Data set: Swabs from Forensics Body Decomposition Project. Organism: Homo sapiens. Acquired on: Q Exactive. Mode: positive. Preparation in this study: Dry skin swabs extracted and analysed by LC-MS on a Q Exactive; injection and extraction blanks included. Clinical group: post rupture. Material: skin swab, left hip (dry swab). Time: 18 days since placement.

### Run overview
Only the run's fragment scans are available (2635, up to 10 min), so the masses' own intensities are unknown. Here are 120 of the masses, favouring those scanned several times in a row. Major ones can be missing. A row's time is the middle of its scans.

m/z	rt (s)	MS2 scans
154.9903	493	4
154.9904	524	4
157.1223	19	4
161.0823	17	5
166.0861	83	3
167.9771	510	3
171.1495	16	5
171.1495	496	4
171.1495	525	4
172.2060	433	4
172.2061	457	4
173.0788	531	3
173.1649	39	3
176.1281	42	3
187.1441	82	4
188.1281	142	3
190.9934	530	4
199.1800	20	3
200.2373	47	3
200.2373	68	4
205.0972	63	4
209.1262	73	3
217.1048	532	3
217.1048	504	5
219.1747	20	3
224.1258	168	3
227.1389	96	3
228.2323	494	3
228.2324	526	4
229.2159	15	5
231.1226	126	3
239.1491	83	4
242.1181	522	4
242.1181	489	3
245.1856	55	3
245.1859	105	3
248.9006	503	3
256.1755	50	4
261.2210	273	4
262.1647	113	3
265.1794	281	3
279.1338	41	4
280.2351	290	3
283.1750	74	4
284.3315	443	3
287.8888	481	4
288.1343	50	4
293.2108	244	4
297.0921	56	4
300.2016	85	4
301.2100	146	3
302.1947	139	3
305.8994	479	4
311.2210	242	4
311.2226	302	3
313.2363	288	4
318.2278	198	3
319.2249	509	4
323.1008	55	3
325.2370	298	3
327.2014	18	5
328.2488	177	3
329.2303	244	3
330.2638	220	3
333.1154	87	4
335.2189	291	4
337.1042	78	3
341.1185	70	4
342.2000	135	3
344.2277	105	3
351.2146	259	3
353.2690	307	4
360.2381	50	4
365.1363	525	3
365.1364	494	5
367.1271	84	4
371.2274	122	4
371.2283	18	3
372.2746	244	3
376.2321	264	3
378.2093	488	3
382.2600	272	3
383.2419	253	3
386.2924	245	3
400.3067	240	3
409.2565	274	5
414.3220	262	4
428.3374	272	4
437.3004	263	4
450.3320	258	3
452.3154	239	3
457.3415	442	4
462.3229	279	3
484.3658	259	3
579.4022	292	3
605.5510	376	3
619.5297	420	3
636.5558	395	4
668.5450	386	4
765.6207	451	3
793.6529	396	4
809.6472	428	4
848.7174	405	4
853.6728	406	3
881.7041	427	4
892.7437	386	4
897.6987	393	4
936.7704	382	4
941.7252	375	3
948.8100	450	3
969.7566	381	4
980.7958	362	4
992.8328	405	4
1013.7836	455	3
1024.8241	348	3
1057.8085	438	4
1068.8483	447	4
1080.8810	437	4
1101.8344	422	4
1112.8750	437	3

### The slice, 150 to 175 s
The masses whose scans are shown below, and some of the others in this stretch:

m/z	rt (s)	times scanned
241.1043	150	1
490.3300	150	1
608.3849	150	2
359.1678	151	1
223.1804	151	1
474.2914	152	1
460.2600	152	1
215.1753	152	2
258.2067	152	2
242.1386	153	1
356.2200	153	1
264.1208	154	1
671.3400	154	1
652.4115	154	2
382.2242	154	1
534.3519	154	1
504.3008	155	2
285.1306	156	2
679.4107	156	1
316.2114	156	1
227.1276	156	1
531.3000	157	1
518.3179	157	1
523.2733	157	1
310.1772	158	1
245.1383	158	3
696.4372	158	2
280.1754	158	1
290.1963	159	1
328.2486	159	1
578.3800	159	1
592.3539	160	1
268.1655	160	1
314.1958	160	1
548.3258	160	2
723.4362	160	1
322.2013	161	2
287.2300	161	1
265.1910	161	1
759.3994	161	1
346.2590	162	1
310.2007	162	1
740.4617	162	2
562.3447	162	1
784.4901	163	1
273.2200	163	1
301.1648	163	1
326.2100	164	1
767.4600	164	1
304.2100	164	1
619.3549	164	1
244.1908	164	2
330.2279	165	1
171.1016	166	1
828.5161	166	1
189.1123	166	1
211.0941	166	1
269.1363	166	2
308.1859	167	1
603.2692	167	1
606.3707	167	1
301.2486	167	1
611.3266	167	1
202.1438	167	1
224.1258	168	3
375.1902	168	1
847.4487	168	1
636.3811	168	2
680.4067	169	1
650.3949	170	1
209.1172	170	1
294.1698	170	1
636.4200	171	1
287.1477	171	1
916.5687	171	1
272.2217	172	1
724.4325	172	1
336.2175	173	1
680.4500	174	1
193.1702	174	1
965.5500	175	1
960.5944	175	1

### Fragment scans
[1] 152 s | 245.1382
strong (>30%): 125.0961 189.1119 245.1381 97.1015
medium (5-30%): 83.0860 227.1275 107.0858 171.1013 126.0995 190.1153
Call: Composition C12H21O5+; not identified further. Estimated probability 0.99.
Peaks:
m/z 83.0860 C6H11+ (C6H10O5 lost)
m/z 97.1015 C7H13+ (C5H8O5 lost)
m/z 107.0858 C8H11+ (C4H10O5 lost)
m/z 125.0961 C8H13O+ (C4H8O4 lost)
m/z 171.1013 C9H15O3+ (C3H6O2 lost)
m/z 189.1119 C9H17O4+ (C3H4O lost)
m/z 227.1275 C12H19O4+ (H2O lost)
m/z 245.1381 C12H21O5+ (precursor)

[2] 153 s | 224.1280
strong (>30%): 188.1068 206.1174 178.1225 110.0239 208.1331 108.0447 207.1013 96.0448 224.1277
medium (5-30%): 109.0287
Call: Composition C12H18NO3+; not identified further. Estimated probability 1.00.
Peaks:
m/z 96.0448 C5H6NO+ (C7H12O2 lost)
m/z 108.0447 C6H6NO+ (C6H12O2 lost)
m/z 109.0287 C6H5O2+ (C6H13NO lost)
m/z 110.0239 C5H4NO2+ (C7H14O lost)
m/z 178.1225 C11H16NO+ (CH2O2 lost)
m/z 188.1068 C12H14NO+ (2 H2O lost)
m/z 206.1174 C12H16NO2+ (H2O lost)
m/z 207.1013 C12H15O3+ (NH3 lost)
m/z 224.1277 C12H18NO3+ (precursor)

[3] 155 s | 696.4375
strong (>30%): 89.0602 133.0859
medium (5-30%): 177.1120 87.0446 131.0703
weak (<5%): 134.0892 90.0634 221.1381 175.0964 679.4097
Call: Likely HO-PEG15-OH, OCCOCCOCCOCCOCCOCCOCCOCCOCCOCCOCCOCCOCCOCCOCCO (C30H62O16, [M+NH4]+). Estimated probability 0.89. Likely class: Organooxygen compounds.
Candidates for C30H62O16 [M+NH4]+, with the chance of each:
0.89 HO-PEG15-OH, OCCOCCOCCOCCOCCOCCOCCOCCOCCOCCOCCOCCOCCOCCOCCO
0.11 none of these
Peaks:
m/z 87.0446 C4H7O2+
m/z 89.0602 C4H9O2+
m/z 131.0703 C6H11O3+
m/z 133.0859 C6H13O3+
m/z 177.1120 C8H17O4+

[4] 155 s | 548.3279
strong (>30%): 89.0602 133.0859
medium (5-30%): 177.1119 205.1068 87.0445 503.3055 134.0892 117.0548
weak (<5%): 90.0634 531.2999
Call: Ion C23H50NO13+, likely [M+NH4]+ of C23H46O13; structure open. Estimated probability 0.99. Likely class: Carboxylic acids and derivatives.
Candidates for C23H46O13 [M+NH4]+, with the chance of each:
0.20 O=C(O)CCOCCOCCOCCOCCOCCOCCOCCOCCOCCOCCO
0.12 COC(=O)COCCOCCOCCOCCOCCOCCOCCOCCOCCOCCO
0.11 O=COCCOCCOCCOCCOCCOCCOCCOCCOCCOCCOCCO (in silico)
0.57 none of these
Peaks:
m/z 87.0445 C4H7O2+
m/z 89.0602 C4H9O2+
m/z 117.0548 C5H9O3+
m/z 133.0859 C6H13O3+
m/z 177.1119 C8H17O4+
m/z 205.1068 C9H17O5+
m/z 503.3055 C22H47O12+ (CH3NO lost)
m/z 531.2999 C23H47O13+ (NH3 lost)

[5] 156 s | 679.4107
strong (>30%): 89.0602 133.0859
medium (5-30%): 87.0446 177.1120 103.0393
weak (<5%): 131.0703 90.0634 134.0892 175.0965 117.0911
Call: Appears at about the same time as scan 3, and together they fit one molecule, C30H62O16, as [M+NH4]+ there and [M+H]+ here. Likely HO-PEG15-OH, OCCOCCOCCOCCOCCOCCOCCOCCOCCOCCOCCOCCOCCOCCOCCO (C30H62O16, [M+H]+). Estimated probability 0.86. Likely class: Organooxygen compounds.
Candidates for C30H62O16 [M+H]+, with the chance of each:
0.86 HO-PEG15-OH, OCCOCCOCCOCCOCCOCCOCCOCCOCCOCCOCCOCCOCCOCCOCCO
0.14 none of these
Peaks:
m/z 87.0446 C4H7O2+
m/z 89.0602 C4H9O2+
m/z 103.0393 C4H7O3+
m/z 131.0703 C6H11O3+
m/z 133.0859 C6H13O3+
m/z 177.1120 C8H17O4+

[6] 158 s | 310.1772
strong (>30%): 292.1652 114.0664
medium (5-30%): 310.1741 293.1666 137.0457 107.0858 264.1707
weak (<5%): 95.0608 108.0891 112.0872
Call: Ranked ion formulas (unconfirmed): C15H24N3O4+, score 0.54. Top candidate: [M+H]+ of C15H23N3O4. If C15H24N3O4+: fragments: 292.1652 C15H22N3O3+, 264.1707 C14H22N3O2+, 114.0664 C4H8N3O+, 107.0858 C8H11+, 95.0608 C5H7N2+. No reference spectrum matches.

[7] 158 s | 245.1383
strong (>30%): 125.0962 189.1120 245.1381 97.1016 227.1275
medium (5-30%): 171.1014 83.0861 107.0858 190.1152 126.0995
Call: Composition C12H21O5+; not identified further. Estimated probability 0.99.
Peaks:
m/z 83.0861 C6H11+ (C6H10O5 lost)
m/z 97.1016 C7H13+ (C5H8O5 lost)
m/z 107.0858 C8H11+ (C4H10O5 lost)
m/z 125.0962 C8H13O+ (C4H8O4 lost)
m/z 171.1014 C9H15O3+ (C3H6O2 lost)
m/z 189.1120 C9H17O4+ (C3H4O lost)
m/z 227.1275 C12H19O4+ (H2O lost)
m/z 245.1381 C12H21O5+ (precursor)

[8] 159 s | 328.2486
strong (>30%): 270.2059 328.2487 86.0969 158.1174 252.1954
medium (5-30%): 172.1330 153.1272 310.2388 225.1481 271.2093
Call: Composition C18H34NO4+; not identified further. Estimated probability 0.99.
Peaks:
m/z 86.0969 C5H12N+
m/z 153.1272 C10H17O+ (C8H17NO3 lost)
m/z 158.1174 C8H16NO2+ (C10H18O2 lost)
m/z 172.1330 C9H18NO2+ (C9H16O2 lost)
m/z 225.1481 C13H21O3+ (C5H13NO lost)
m/z 252.1954 C15H26NO2+ (C3H8O2 lost)
m/z 270.2059 C15H28NO3+ (C3H6O lost)
m/z 310.2388 C18H32NO3+ (H2O lost)
m/z 328.2487 C18H34NO4+ (precursor)

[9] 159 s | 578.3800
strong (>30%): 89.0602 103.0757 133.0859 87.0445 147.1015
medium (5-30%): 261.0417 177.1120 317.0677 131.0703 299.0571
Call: Ranked ion formulas (unconfirmed): C31H52N3O7+, score 0.56; C29H57NO8P+, score 0.43. If C31H52N3O7+: fragments: 147.1015 C7H15O3+, 131.0703 C6H11O3+, 103.0757 C5H11O2+, 87.0445 C4H7O2+. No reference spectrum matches.

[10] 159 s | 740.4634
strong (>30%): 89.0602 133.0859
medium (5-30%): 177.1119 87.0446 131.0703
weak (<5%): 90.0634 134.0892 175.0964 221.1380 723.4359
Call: Likely HO-PEG16-OH, OCCOCCOCCOCCOCCOCCOCCOCCOCCOCCOCCOCCOCCOCCOCCOCCO (C32H66O17, [M+NH4]+). Estimated probability 0.84. Likely class: Organooxygen compounds.
Candidates for C32H66O17 [M+NH4]+, with the chance of each:
0.84 HO-PEG16-OH, OCCOCCOCCOCCOCCOCCOCCOCCOCCOCCOCCOCCOCCOCCOCCOCCO
0.16 none of these
Peaks:
m/z 87.0446 C4H7O2+
m/z 89.0602 C4H9O2+
m/z 131.0703 C6H11O3+
m/z 133.0859 C6H13O3+
m/z 177.1119 C8H17O4+

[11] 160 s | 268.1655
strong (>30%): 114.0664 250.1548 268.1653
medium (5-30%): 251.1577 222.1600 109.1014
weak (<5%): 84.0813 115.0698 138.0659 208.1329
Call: Best ion formula, uncertain: C13H22N3O3+. Estimated probability 0.51.
Peaks:
m/z 84.0813 C5H10N+ (C8H12N2O3 lost)
m/z 109.1014 C8H13+ (C5H9N3O3 lost)
m/z 114.0664 C4H8N3O+ (C9H14O2 lost)
m/z 138.0659 C6H8N3O+ (C7H14O2 lost)
m/z 208.1329 C12H18NO2+ (CH4N2O lost)
m/z 222.1600 C12H20N3O+ (CH2O2 lost)
m/z 250.1548 C13H20N3O2+ (H2O lost)
m/z 268.1653 C13H22N3O3+ (precursor)

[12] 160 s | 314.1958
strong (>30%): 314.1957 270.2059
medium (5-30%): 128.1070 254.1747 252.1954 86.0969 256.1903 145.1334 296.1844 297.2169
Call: Best ion formula, uncertain: C16H28NO5+. Estimated probability 0.87.
Peaks:
m/z 86.0969 C5H12N+
m/z 128.1070 C7H14NO+ (C9H14O4 lost)
m/z 252.1954 C15H26NO2+ (CH2O3 lost)
m/z 254.1747 C14H24NO3+ (C2H4O2 lost)
m/z 256.1903 C14H26NO3+ (C2H2O2 lost)
m/z 270.2059 C15H28NO3+ (CO2 lost)
m/z 314.1957 C16H28NO5+ (precursor)

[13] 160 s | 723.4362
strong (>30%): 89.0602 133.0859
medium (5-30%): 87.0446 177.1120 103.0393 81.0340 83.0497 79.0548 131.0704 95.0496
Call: Appears at about the same time as scan 10, and together they fit one molecule, C32H66O17, as [M+NH4]+ there and [M+H]+ here. [M+H]+ of C32H66O17: HO-PEG16-OH, OCCOCCOCCOCCOCCOCCOCCOCCOCCOCCOCCOCCOCCOCCOCCOCCO. Estimated probability 0.90. Likely class: Organooxygen compounds.
Candidates for C32H66O17 [M+H]+, with the chance of each:
0.90 HO-PEG16-OH, OCCOCCOCCOCCOCCOCCOCCOCCOCCOCCOCCOCCOCCOCCOCCOCCO
0.10 none of these
Peaks:
m/z 79.0548 C6H7+
m/z 81.0340 C5H5O+
m/z 83.0497 C5H7O+
m/z 87.0446 C4H7O2+
m/z 89.0602 C4H9O2+
m/z 95.0496 C6H7O+
m/z 103.0393 C4H7O3+
m/z 131.0704 C6H11O3+
m/z 133.0859 C6H13O3+
m/z 177.1120 C8H17O4+

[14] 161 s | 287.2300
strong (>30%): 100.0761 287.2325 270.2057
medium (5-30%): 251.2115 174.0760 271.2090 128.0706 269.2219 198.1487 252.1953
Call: No confident formula. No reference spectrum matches.

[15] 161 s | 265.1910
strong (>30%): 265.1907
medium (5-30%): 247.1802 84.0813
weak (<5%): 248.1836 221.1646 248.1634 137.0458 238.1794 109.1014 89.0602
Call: Composition C15H25N2O2+; not identified further. Estimated probability 1.00.
Peaks:
m/z 84.0813 C5H10N+ (C10H15NO2 lost)
m/z 109.1014 C8H13+ (C7H12N2O2 lost)
m/z 221.1646 C13H21N2O+ (C2H4O lost)
m/z 247.1802 C15H23N2O+ (H2O lost)
m/z 265.1907 C15H25N2O2+ (precursor)

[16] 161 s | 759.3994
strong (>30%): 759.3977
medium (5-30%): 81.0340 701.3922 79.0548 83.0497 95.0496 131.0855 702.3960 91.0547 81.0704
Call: Small ions: 131.0855 C10H11+, 95.0496 C6H7O+, 91.0547 C7H7+, 83.0497 C5H7O+, 81.0704 C6H9+, 81.0340 C5H5O+, 79.0548 C6H7+. Possible markers: 91.0547 (benzyl or tropylium). No confident formula. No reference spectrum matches.

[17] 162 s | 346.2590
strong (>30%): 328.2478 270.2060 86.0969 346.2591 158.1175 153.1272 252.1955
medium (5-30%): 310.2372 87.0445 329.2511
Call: Ion C18H36NO5+, likely [M+H]+ of C18H35NO5; structure open. Estimated probability 0.91.
Candidates for C18H35NO5 [M+H]+, with the chance of each:
0.06 CC1CCCC(C)(O)CCCN(C)C(C)C(O)C(C)(O)COC1=O
0.03 CC1CNC(C)C(O)C(C)(O)COC(=O)C(C)CCCC(C)(O)C1
0.03 CCC1OC(=O)C(C)CCCC(C)(O)CCCNC(C)C(O)C1O
0.88 none of these
Peaks:
m/z 86.0969 C5H12N+
m/z 87.0445 C4H7O2+
m/z 153.1272 C10H17O+ (C8H19NO4 lost)
m/z 158.1175 C8H16NO2+ (C10H20O3 lost)
m/z 252.1955 C15H26NO2+
m/z 270.2060 C15H28NO3+ (C3H8O2 lost)
m/z 310.2372 C18H32NO3+ (2 H2O lost)
m/z 328.2478 C18H34NO4+ (H2O lost)
m/z 346.2591 C18H36NO5+ (precursor)

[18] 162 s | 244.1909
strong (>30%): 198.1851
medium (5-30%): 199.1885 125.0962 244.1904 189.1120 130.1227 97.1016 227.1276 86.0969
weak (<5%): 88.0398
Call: Composition C13H26NO3+; not identified further. Estimated probability 1.00.
Peaks:
m/z 86.0969 C5H12N+ (C8H14O3 lost)
m/z 88.0398 C3H6NO2+ (C10H20O lost)
m/z 97.1016 C7H13+ (C6H13NO3 lost)
m/z 125.0962 C8H13O+ (C5H13NO2 lost)
m/z 130.1227 C7H16NO+ (C6H10O2 lost)
m/z 198.1851 C12H24NO+ (CH2O2 lost)
m/z 244.1904 C13H26NO3+ (precursor)

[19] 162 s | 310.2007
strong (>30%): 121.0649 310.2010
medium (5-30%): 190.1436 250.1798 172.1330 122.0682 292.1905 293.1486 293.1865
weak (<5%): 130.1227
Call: Composition C17H28NO4+; not identified further. Estimated probability 1.00.
Peaks:
m/z 121.0649 C8H9O+ (C9H19NO3 lost)
m/z 130.1227 C7H16NO+ (C10H12O3 lost)
m/z 172.1330 C9H18NO2+ (C8H10O2 lost)
m/z 190.1436 C9H20NO3+ (C8H8O lost)
m/z 250.1798 C15H24NO2+ (C2H4O2 lost)
m/z 292.1905 C17H26NO3+ (H2O lost)
m/z 310.2010 C17H28NO4+ (precursor)

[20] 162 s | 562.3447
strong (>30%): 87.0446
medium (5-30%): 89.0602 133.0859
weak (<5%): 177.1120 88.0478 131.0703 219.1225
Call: Ion C24H52NO13+, likely [M+NH4]+ of C24H48O13; structure open. Estimated probability 1.00. Likely class: Organooxygen compounds.
Candidates for C24H48O13 [M+NH4]+, with the chance of each:
0.22 CC(=O)OCCOCCOCCOCCOCCOCCOCCOCCOCCOCCOCCO (in silico)
0.78 none of these
Peaks:
m/z 87.0446 C4H7O2+
m/z 89.0602 C4H9O2+
m/z 131.0703 C6H11O3+
m/z 133.0859 C6H13O3+
m/z 177.1120 C8H17O4+

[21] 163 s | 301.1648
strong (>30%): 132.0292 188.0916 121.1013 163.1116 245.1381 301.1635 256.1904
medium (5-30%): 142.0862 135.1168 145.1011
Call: Small ions: 135.1168 C10H15+. No confident formula. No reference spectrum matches.

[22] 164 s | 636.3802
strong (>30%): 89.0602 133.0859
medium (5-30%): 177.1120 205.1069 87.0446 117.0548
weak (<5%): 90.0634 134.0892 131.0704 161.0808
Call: Level 3: related to the [M+NH4]+ ion of HO-PEG13-OH, OCCOCCOCCOCCOCCOCCOCCOCCOCCOCCOCCOCCOCCO, with +CO (+27.9949 Da). That gives C27H54O15 ([M+NH4]+). The link is tentative.
Peaks:
m/z 87.0446 C4H7O2+
m/z 89.0602 C4H9O2+
m/z 117.0548 C5H9O3+
m/z 133.0859 C6H13O3+
m/z 161.0808 C7H13O4+
m/z 177.1120 C8H17O4+
m/z 205.1069 C9H17O5+

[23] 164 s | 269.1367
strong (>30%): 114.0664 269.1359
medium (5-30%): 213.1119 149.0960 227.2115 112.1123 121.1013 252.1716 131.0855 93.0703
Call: Small ions: 131.0855 C10H11+, 114.0664 C4H8N3O+, 112.1123 C7H14N+, 93.0703 C7H9+. No confident formula. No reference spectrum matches.

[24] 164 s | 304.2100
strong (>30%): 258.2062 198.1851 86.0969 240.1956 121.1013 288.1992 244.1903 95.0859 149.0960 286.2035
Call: Mass differences fit CH2O2 to 258.2062, C2H4O2 to 244.1903, CH2O2 + H2O to 240.1956. Small ions: 95.0859 C7H11+, 86.0969 C5H12N+. Possible markers: 86.0969 (leucine or isoleucine immonium). No confident formula. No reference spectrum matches.

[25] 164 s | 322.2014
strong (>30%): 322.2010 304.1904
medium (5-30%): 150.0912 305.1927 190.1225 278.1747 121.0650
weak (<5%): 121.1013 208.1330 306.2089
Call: Ion C18H28NO4+, likely [M+H]+ of C18H27NO4; structure open. Estimated probability 0.72.
Peaks:
m/z 121.0650 C8H9O+
m/z 150.0912 C9H12NO+ (C9H16O3 lost)
m/z 190.1225 C12H16NO+ (C6H12O3 lost)
m/z 208.1330 C12H18NO2+ (C6H10O2 lost)
m/z 278.1747 C16H24NO3+ (C2H4O lost)
m/z 304.1904 C18H26NO3+ (H2O lost)
m/z 322.2010 C18H28NO4+ (precursor)

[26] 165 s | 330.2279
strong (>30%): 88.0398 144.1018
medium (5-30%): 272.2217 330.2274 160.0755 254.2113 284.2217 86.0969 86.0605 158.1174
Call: Ion C17H32NO5+, likely [M+H]+ of C17H31NO5; structure open. Estimated probability 0.84.
Peaks:
m/z 86.0605 C4H8NO+
m/z 86.0969 C5H12N+
m/z 88.0398 C3H6NO2+
m/z 144.1018 C7H14NO2+ (C10H18O3 lost)
m/z 158.1174 C8H16NO2+ (C9H16O3 lost)
m/z 160.0755 C10H10NO+
m/z 254.2113 C15H28NO2+ (C2H4O3 lost)
m/z 272.2217 C15H30NO3+ (C2H2O2 lost)
m/z 284.2217 C16H30NO3+ (CH2O2 lost)
m/z 330.2274 C17H32NO5+ (precursor)

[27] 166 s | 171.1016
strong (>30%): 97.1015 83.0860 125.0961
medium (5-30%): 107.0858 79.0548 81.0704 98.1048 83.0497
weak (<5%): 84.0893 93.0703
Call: Composition C9H15O3+; not identified further. Estimated probability 1.00.
Peaks:
m/z 79.0548 C6H7+ (C3H8O3 lost)
m/z 81.0704 C6H9+ (C3H6O3 lost)
m/z 83.0497 C5H7O+ (C4H8O2 lost)
m/z 83.0860 C6H11+ (C3H4O3 lost)
m/z 93.0703 C7H9+ (C2H6O3 lost)
m/z 97.1015 C7H13+ (C2H2O3 lost)
m/z 107.0858 C8H11+ (CH2O2 + H2O lost)
m/z 125.0961 C8H13O+ (CH2O2 lost)

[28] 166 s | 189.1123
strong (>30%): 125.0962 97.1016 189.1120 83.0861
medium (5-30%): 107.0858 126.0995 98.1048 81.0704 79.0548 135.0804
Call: [M+H]+ of Azelaic acid (C9H16O4); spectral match. O=C(O)CCCCCCCC(=O)O Shorthand FA 9:1;O2.
Peaks:
m/z 79.0548 C6H7+
m/z 81.0704 C6H9+ (C3H8O4 lost)
m/z 83.0861 C6H11+ (C3H6O4 lost)
m/z 97.1016 C7H13+ (C2H4O4 lost)
m/z 107.0858 C8H11+
m/z 125.0962 C8H13O+ (CH2O2 + H2O lost)
m/z 135.0804 C9H11O+ (3 H2O lost)
m/z 189.1120 C9H17O4+ (precursor)

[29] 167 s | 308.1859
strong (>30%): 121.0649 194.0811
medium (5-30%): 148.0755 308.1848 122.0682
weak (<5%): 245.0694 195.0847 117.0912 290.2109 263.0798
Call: Ion C17H26NO4+, likely [M+H]+ of C17H25NO4; structure open. Estimated probability 0.98.
Candidates for C17H25NO4 [M+H]+, with the chance of each:
0.17 CCCCCC(=O)CC(NCCc1ccc(O)cc1)C(=O)O (in silico)
0.83 none of these
Peaks:
m/z 121.0649 C8H9O+ (C9H17NO3 lost)
m/z 148.0755 C9H10NO+ (C8H16O3 lost)
m/z 194.0811 C10H12NO3+ (C7H14O lost)
m/z 308.1848 C17H26NO4+ (precursor)

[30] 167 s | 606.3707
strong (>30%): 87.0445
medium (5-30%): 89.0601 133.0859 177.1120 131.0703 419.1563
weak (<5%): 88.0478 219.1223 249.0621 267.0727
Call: Ion C26H56NO14+, likely [M+NH4]+ of C26H52O14; structure open. Estimated probability 0.99. Likely class: Carboxylic acids and derivatives.
Candidates for C26H52O14 [M+NH4]+, with the chance of each:
0.23 CC(=O)OCCOCCOCCOCCOCCOCCOCCOCCOCCOCCOCCOCCO (in silico)
0.77 none of these
Peaks:
m/z 87.0445 C4H7O2+
m/z 89.0601 C4H9O2+
m/z 131.0703 C6H11O3+
m/z 133.0859 C6H13O3+
m/z 177.1120 C8H17O4+

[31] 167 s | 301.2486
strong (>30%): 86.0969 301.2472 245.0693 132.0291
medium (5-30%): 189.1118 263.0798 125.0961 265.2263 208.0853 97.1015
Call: Small ions: 125.0961 C8H13O+, 97.1015 C7H13+, 86.0969 C5H12N+. Possible markers: 86.0969 (leucine or isoleucine immonium). No confident formula. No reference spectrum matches.

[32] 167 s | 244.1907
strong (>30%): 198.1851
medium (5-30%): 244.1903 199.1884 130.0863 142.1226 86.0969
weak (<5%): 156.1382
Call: Composition C13H26NO3+; not identified further. Estimated probability 1.00. Likely class: Carboxylic acids and derivatives.
Peaks:
m/z 86.0969 C5H12N+ (C8H14O3 lost)
m/z 130.0863 C6H12NO2+ (C7H14O lost)
m/z 142.1226 C8H16NO+ (C5H10O2 lost)
m/z 198.1851 C12H24NO+ (CH2O2 lost)
m/z 244.1903 C13H26NO3+ (precursor)

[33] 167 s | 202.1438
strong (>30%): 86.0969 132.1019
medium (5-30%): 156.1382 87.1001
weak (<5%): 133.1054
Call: Ion C10H20NO3+, likely [M+H]+ of C10H19NO3; structure open. Estimated probability 0.99. Likely class: Carboxylic acids and derivatives.
Peaks:
m/z 86.0969 C5H12N+ (C5H8O3 lost)
m/z 132.1019 C6H14NO2+ (C4H6O lost)
m/z 156.1382 C9H18NO+ (CH2O2 lost)

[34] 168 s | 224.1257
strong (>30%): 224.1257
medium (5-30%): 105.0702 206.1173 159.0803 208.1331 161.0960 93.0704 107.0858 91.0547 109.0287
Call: Comes out with scan 33, and the two masses fit one molecule, C10H19NO3, as [M+H]+ there and [M+Na]+ here. That would make the ion C10H19NNaO3+.
Peaks:
m/z 91.0547 C7H7+
m/z 93.0704 C7H9+
m/z 105.0702 C8H9+
m/z 107.0858 C8H11+
m/z 109.0287 C6H5O2+
m/z 224.1257 C10H19NNaO3+ (precursor)

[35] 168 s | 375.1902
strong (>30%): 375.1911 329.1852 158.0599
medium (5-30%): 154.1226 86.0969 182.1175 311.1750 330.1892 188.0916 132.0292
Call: Ion C20H27N2O5+, likely [M+H]+ of C20H26N2O5; structure open. Estimated probability 0.75.
Peaks:
m/z 86.0969 C5H12N+
m/z 132.0292 C4H6NO4+
m/z 154.1226 C9H16NO+
m/z 158.0599 C10H8NO+
m/z 182.1175 C10H16NO2+ (C10H11NO3 lost)
m/z 188.0916 C8H14NO4+ (C12H13NO lost)
m/z 311.1750 C19H23N2O2+ (CH2O2 + H2O lost)
m/z 329.1852 C19H25N2O3+ (CH2O2 lost)
m/z 375.1911 C20H27N2O5+ (precursor)

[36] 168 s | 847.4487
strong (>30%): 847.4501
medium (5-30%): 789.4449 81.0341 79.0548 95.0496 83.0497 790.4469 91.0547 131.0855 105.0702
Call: Small ions: 131.0855 C10H11+, 105.0702 C8H9+, 95.0496 C6H7O+, 91.0547 C7H7+, 83.0497 C5H7O+, 81.0341 C5H5O+, 79.0548 C6H7+. Possible markers: 91.0547 (benzyl or tropylium). No confident formula. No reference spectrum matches.

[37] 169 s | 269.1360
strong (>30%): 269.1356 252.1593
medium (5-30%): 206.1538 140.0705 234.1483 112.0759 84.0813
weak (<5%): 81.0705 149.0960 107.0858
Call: Small ions: 112.0759 C6H10NO+, 107.0858 C8H11+, 84.0813 C5H10N+, 81.0705 C6H9+. Possible markers: 84.0813 (lysine or pipecolate immonium). No confident formula. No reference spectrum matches.

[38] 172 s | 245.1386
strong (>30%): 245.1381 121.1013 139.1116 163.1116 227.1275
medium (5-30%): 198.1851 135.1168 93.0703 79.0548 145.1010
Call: Ion C12H21O5+, likely [M+H]+ of C12H20O5; structure open. Estimated probability 0.92.
Candidates for C12H20O5 [M+H]+, with the chance of each:
0.09 Pandangolide 1a, CC1CCCCCC(O)C(=O)C(O)CC(=O)O1
0.05 6-[5-(carboxymethyl)oxolan-2-yl]hexanoic acid, O=C(O)CCCCCC1CCC(CC(=O)O)O1
0.03 O=C(O)CCCCCCCC1OC(=O)CC1O
0.83 none of these
Peaks:
m/z 79.0548 C6H7+ (C6H14O5 lost)
m/z 93.0703 C7H9+ (C5H12O5 lost)
m/z 135.1168 C10H15+ (C2H6O5 lost)
m/z 139.1116 C9H15O+ (C3H6O4 lost)
m/z 145.1010 C11H13+
m/z 163.1116 C11H15O+
m/z 227.1275 C12H19O4+ (H2O lost)
m/z 245.1381 C12H21O5+ (precursor)

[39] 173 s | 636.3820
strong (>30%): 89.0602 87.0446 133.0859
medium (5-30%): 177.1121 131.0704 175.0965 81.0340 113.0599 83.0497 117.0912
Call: Ion C27H58NO15+, likely [M+NH4]+ of C27H54O15; structure open. Estimated probability 0.92. Likely class: Carboxylic acids and derivatives.
Candidates for C27H54O15 [M+NH4]+, with the chance of each:
0.18 O=C(O)CCOCCOCCOCCOCCOCCOCCOCCOCCOCCOCCOCCOCCO
0.13 COC(=O)COCCOCCOCCOCCOCCOCCOCCOCCOCCOCCOCCOCCO
0.05 O=COCCOCCOCCOCCOCCOCCOCCOCCOCCOCCOCCOCCOCCO (in silico)
0.64 none of these
Peaks:
m/z 81.0340 C5H5O+
m/z 83.0497 C5H7O+
m/z 87.0446 C4H7O2+
m/z 89.0602 C4H9O2+
m/z 113.0599 C6H9O2+
m/z 117.0912 C6H13O2+
m/z 131.0704 C6H11O3+
m/z 133.0859 C6H13O3+
m/z 175.0965 C8H15O4+
m/z 177.1121 C8H17O4+

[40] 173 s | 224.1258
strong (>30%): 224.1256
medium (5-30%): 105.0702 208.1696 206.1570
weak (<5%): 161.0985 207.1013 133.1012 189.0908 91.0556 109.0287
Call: Comes out with scan 33, and the two masses fit one molecule, C10H19NO3, as [M+H]+ there and [M+Na]+ here. So this ion is probably C10H19NNaO3+.
Peaks:
m/z 105.0702 C8H9+
m/z 109.0287 C6H5O2+
m/z 133.1012 C10H13+
m/z 224.1256 C10H19NNaO3+ (precursor)

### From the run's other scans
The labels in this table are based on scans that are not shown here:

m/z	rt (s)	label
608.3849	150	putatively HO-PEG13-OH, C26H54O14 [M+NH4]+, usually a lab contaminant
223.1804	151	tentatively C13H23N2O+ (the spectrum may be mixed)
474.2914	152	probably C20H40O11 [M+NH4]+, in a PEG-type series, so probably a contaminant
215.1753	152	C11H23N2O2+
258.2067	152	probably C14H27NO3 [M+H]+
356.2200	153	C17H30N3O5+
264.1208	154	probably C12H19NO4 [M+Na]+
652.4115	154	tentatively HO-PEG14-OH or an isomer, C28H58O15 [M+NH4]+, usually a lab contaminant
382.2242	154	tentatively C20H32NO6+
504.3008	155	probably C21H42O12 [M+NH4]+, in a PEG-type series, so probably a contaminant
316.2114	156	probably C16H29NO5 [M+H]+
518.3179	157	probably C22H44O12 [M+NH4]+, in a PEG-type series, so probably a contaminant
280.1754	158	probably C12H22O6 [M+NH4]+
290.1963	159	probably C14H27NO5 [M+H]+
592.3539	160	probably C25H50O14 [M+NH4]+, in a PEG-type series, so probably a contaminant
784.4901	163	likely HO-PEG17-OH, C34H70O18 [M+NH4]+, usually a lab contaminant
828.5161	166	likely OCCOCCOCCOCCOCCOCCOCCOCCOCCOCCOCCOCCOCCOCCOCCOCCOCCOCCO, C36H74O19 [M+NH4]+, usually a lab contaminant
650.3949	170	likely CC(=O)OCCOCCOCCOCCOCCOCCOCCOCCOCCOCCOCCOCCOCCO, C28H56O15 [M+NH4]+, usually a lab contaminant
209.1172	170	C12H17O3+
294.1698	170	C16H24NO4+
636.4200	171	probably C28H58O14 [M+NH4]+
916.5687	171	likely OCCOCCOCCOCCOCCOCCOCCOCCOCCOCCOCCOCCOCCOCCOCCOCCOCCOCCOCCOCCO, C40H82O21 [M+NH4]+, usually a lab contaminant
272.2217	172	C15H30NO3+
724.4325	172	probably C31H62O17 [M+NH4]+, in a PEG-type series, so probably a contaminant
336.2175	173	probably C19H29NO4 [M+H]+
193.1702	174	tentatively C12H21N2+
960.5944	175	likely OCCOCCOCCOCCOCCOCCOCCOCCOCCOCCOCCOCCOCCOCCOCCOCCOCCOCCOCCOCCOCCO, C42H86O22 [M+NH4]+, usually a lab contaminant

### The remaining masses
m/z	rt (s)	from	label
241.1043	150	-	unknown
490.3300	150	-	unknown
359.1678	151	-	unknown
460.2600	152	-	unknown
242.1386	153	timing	probably [M+H]+ of the molecule that gives 264.1208 (C12H19NO4)
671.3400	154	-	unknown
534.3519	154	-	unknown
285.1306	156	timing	probably [M+Na]+ of the molecule that gives 280.1754 (C12H22O6)
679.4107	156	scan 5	likely HO-PEG15-OH, C30H62O16 [M+H]+, usually a lab contaminant
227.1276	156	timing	probably [M+H-H2O]+ of the molecule that gives 245.1383 (C12H20O5)
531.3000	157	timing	probably [M+H]+ of the molecule that gives 548.3258 (C23H46O13), in a PEG-type series, so probably a contaminant
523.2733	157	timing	probably [M+Na]+ of the molecule that gives 518.3179 (C22H44O12), in a PEG-type series, so probably a contaminant
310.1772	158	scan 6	unknown
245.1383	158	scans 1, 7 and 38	probably C12H20O5 [M+H]+
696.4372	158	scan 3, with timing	probably [M+NH4]+ of the molecule that gives 679.4107 (likely HO-PEG15-OH), usually a lab contaminant
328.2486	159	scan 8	C18H34NO4+
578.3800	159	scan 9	unknown
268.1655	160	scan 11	tentatively C13H22N3O3+
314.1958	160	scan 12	tentatively C16H28NO5+
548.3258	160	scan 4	probably C23H46O13 [M+NH4]+, in a PEG-type series, so probably a contaminant
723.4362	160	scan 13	HO-PEG16-OH, C32H66O17 [M+H]+, usually a lab contaminant
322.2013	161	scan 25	probably C18H27NO4 [M+H]+
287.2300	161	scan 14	unknown
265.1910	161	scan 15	C15H25N2O2+
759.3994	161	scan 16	unknown
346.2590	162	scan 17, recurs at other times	probably C18H35NO5 [M+H]+ (perhaps background, or a peak's tail)
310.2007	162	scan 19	C17H28NO4+
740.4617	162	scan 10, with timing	probably [M+NH4]+ of the molecule that gives 723.4362 (HO-PEG16-OH), usually a lab contaminant
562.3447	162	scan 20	probably C24H48O13 [M+NH4]+, in a PEG-type series, so probably a contaminant
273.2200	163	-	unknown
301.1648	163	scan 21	unknown
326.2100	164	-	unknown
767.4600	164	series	probably an ethoxylated polymer, in a series with steps of C2H4O
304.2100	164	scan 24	unknown
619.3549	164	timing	probably [M+H]+ of the molecule that gives 636.3811 (C27H54O15), in a PEG-type series, so probably a contaminant
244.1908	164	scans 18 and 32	C13H26NO3+
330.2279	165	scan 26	probably C17H31NO5 [M+H]+
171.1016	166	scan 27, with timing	probably [M+H-H2O]+ of the molecule that gives 189.1123 (putatively Azelaic acid)
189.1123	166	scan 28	putatively Azelaic acid, C9H16O4 [M+H]+
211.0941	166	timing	probably [M+Na]+ of the molecule that gives 189.1123 (putatively Azelaic acid)
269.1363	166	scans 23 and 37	unknown
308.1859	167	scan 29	probably C17H25NO4 [M+H]+
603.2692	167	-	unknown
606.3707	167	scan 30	probably C26H52O14 [M+NH4]+, in a PEG-type series, so probably a contaminant
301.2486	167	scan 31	unknown
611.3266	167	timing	probably [M+Na]+ of the molecule that gives 606.3707 (C26H52O14), in a PEG-type series, so probably a contaminant
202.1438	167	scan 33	probably C10H19NO3 [M+H]+
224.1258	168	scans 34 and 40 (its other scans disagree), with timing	probably [M+Na]+ of the molecule that gives 202.1438 (C10H19NO3)
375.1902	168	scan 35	probably C20H26N2O5 [M+H]+
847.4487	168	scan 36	unknown
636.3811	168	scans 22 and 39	probably C27H54O15 [M+NH4]+, in a PEG-type series, so probably a contaminant
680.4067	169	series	probably an ethoxylated polymer, in a series with steps of C2H4O
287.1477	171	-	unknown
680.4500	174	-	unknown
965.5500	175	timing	probably [M+Na]+ of the molecule that gives 960.5944 (C42H86O22), usually a lab contaminant

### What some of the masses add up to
- At 154 s, 2 masses probably come from one molecule, C12H19NO4: 264.1208 [M+Na]+ and 242.1386 [M+H]+.
- At 156 s, 2 masses probably come from one molecule, likely HO-PEG15-OH (C30H62O16), usually a lab contaminant: 679.4107 [M+H]+ and 696.4372 [M+NH4]+.
- At 157 s, 2 masses probably come from one molecule, C22H44O12, in a PEG-type series, so probably a contaminant: 518.3179 [M+NH4]+ and 523.2733 [M+Na]+.
- At 158 s, 2 masses probably come from one molecule, C12H20O5: 245.1383 [M+H]+ and 227.1276 [M+H-H2O]+.
- At 158 s, 2 masses probably come from one molecule, C12H22O6: 280.1754 [M+NH4]+ and 285.1306 [M+Na]+.
- At 160 s, 2 masses probably come from one molecule, C23H46O13, in a PEG-type series, so probably a contaminant: 548.3258 [M+NH4]+ and 531.3000 [M+H]+.
- At 160 s, 2 masses probably come from one molecule, HO-PEG16-OH (C32H66O17), usually a lab contaminant: 723.4362 [M+H]+ and 740.4617 [M+NH4]+.
- At 166 s, 3 masses probably come from one molecule, putatively Azelaic acid (C9H16O4): 189.1123 [M+H]+, 211.0941 [M+Na]+ and 171.1016 [M+H-H2O]+.
- At 167 s, 2 masses probably come from one molecule, C26H52O14, in a PEG-type series, so probably a contaminant: 606.3707 [M+NH4]+ and 611.3266 [M+Na]+.
- At 167 s, 2 masses probably come from one molecule, C10H19NO3: 202.1438 [M+H]+ and 224.1258 [M+Na]+.
- At 168 s, 2 masses probably come from one molecule, C27H54O15, in a PEG-type series, so probably a contaminant: 636.3811 [M+NH4]+ and 619.3549 [M+H]+.
- At 175 s, 2 masses probably come from one molecule, likely OCCOCCOCCOCCOCCOCCOCCOCCOCCOCCOCCOCCOCCOCCOCCOCCOCCOCCOCCOCCOCCO (C42H86O22), usually a lab contaminant: 960.5944 [M+NH4]+ and 965.5500 [M+Na]+.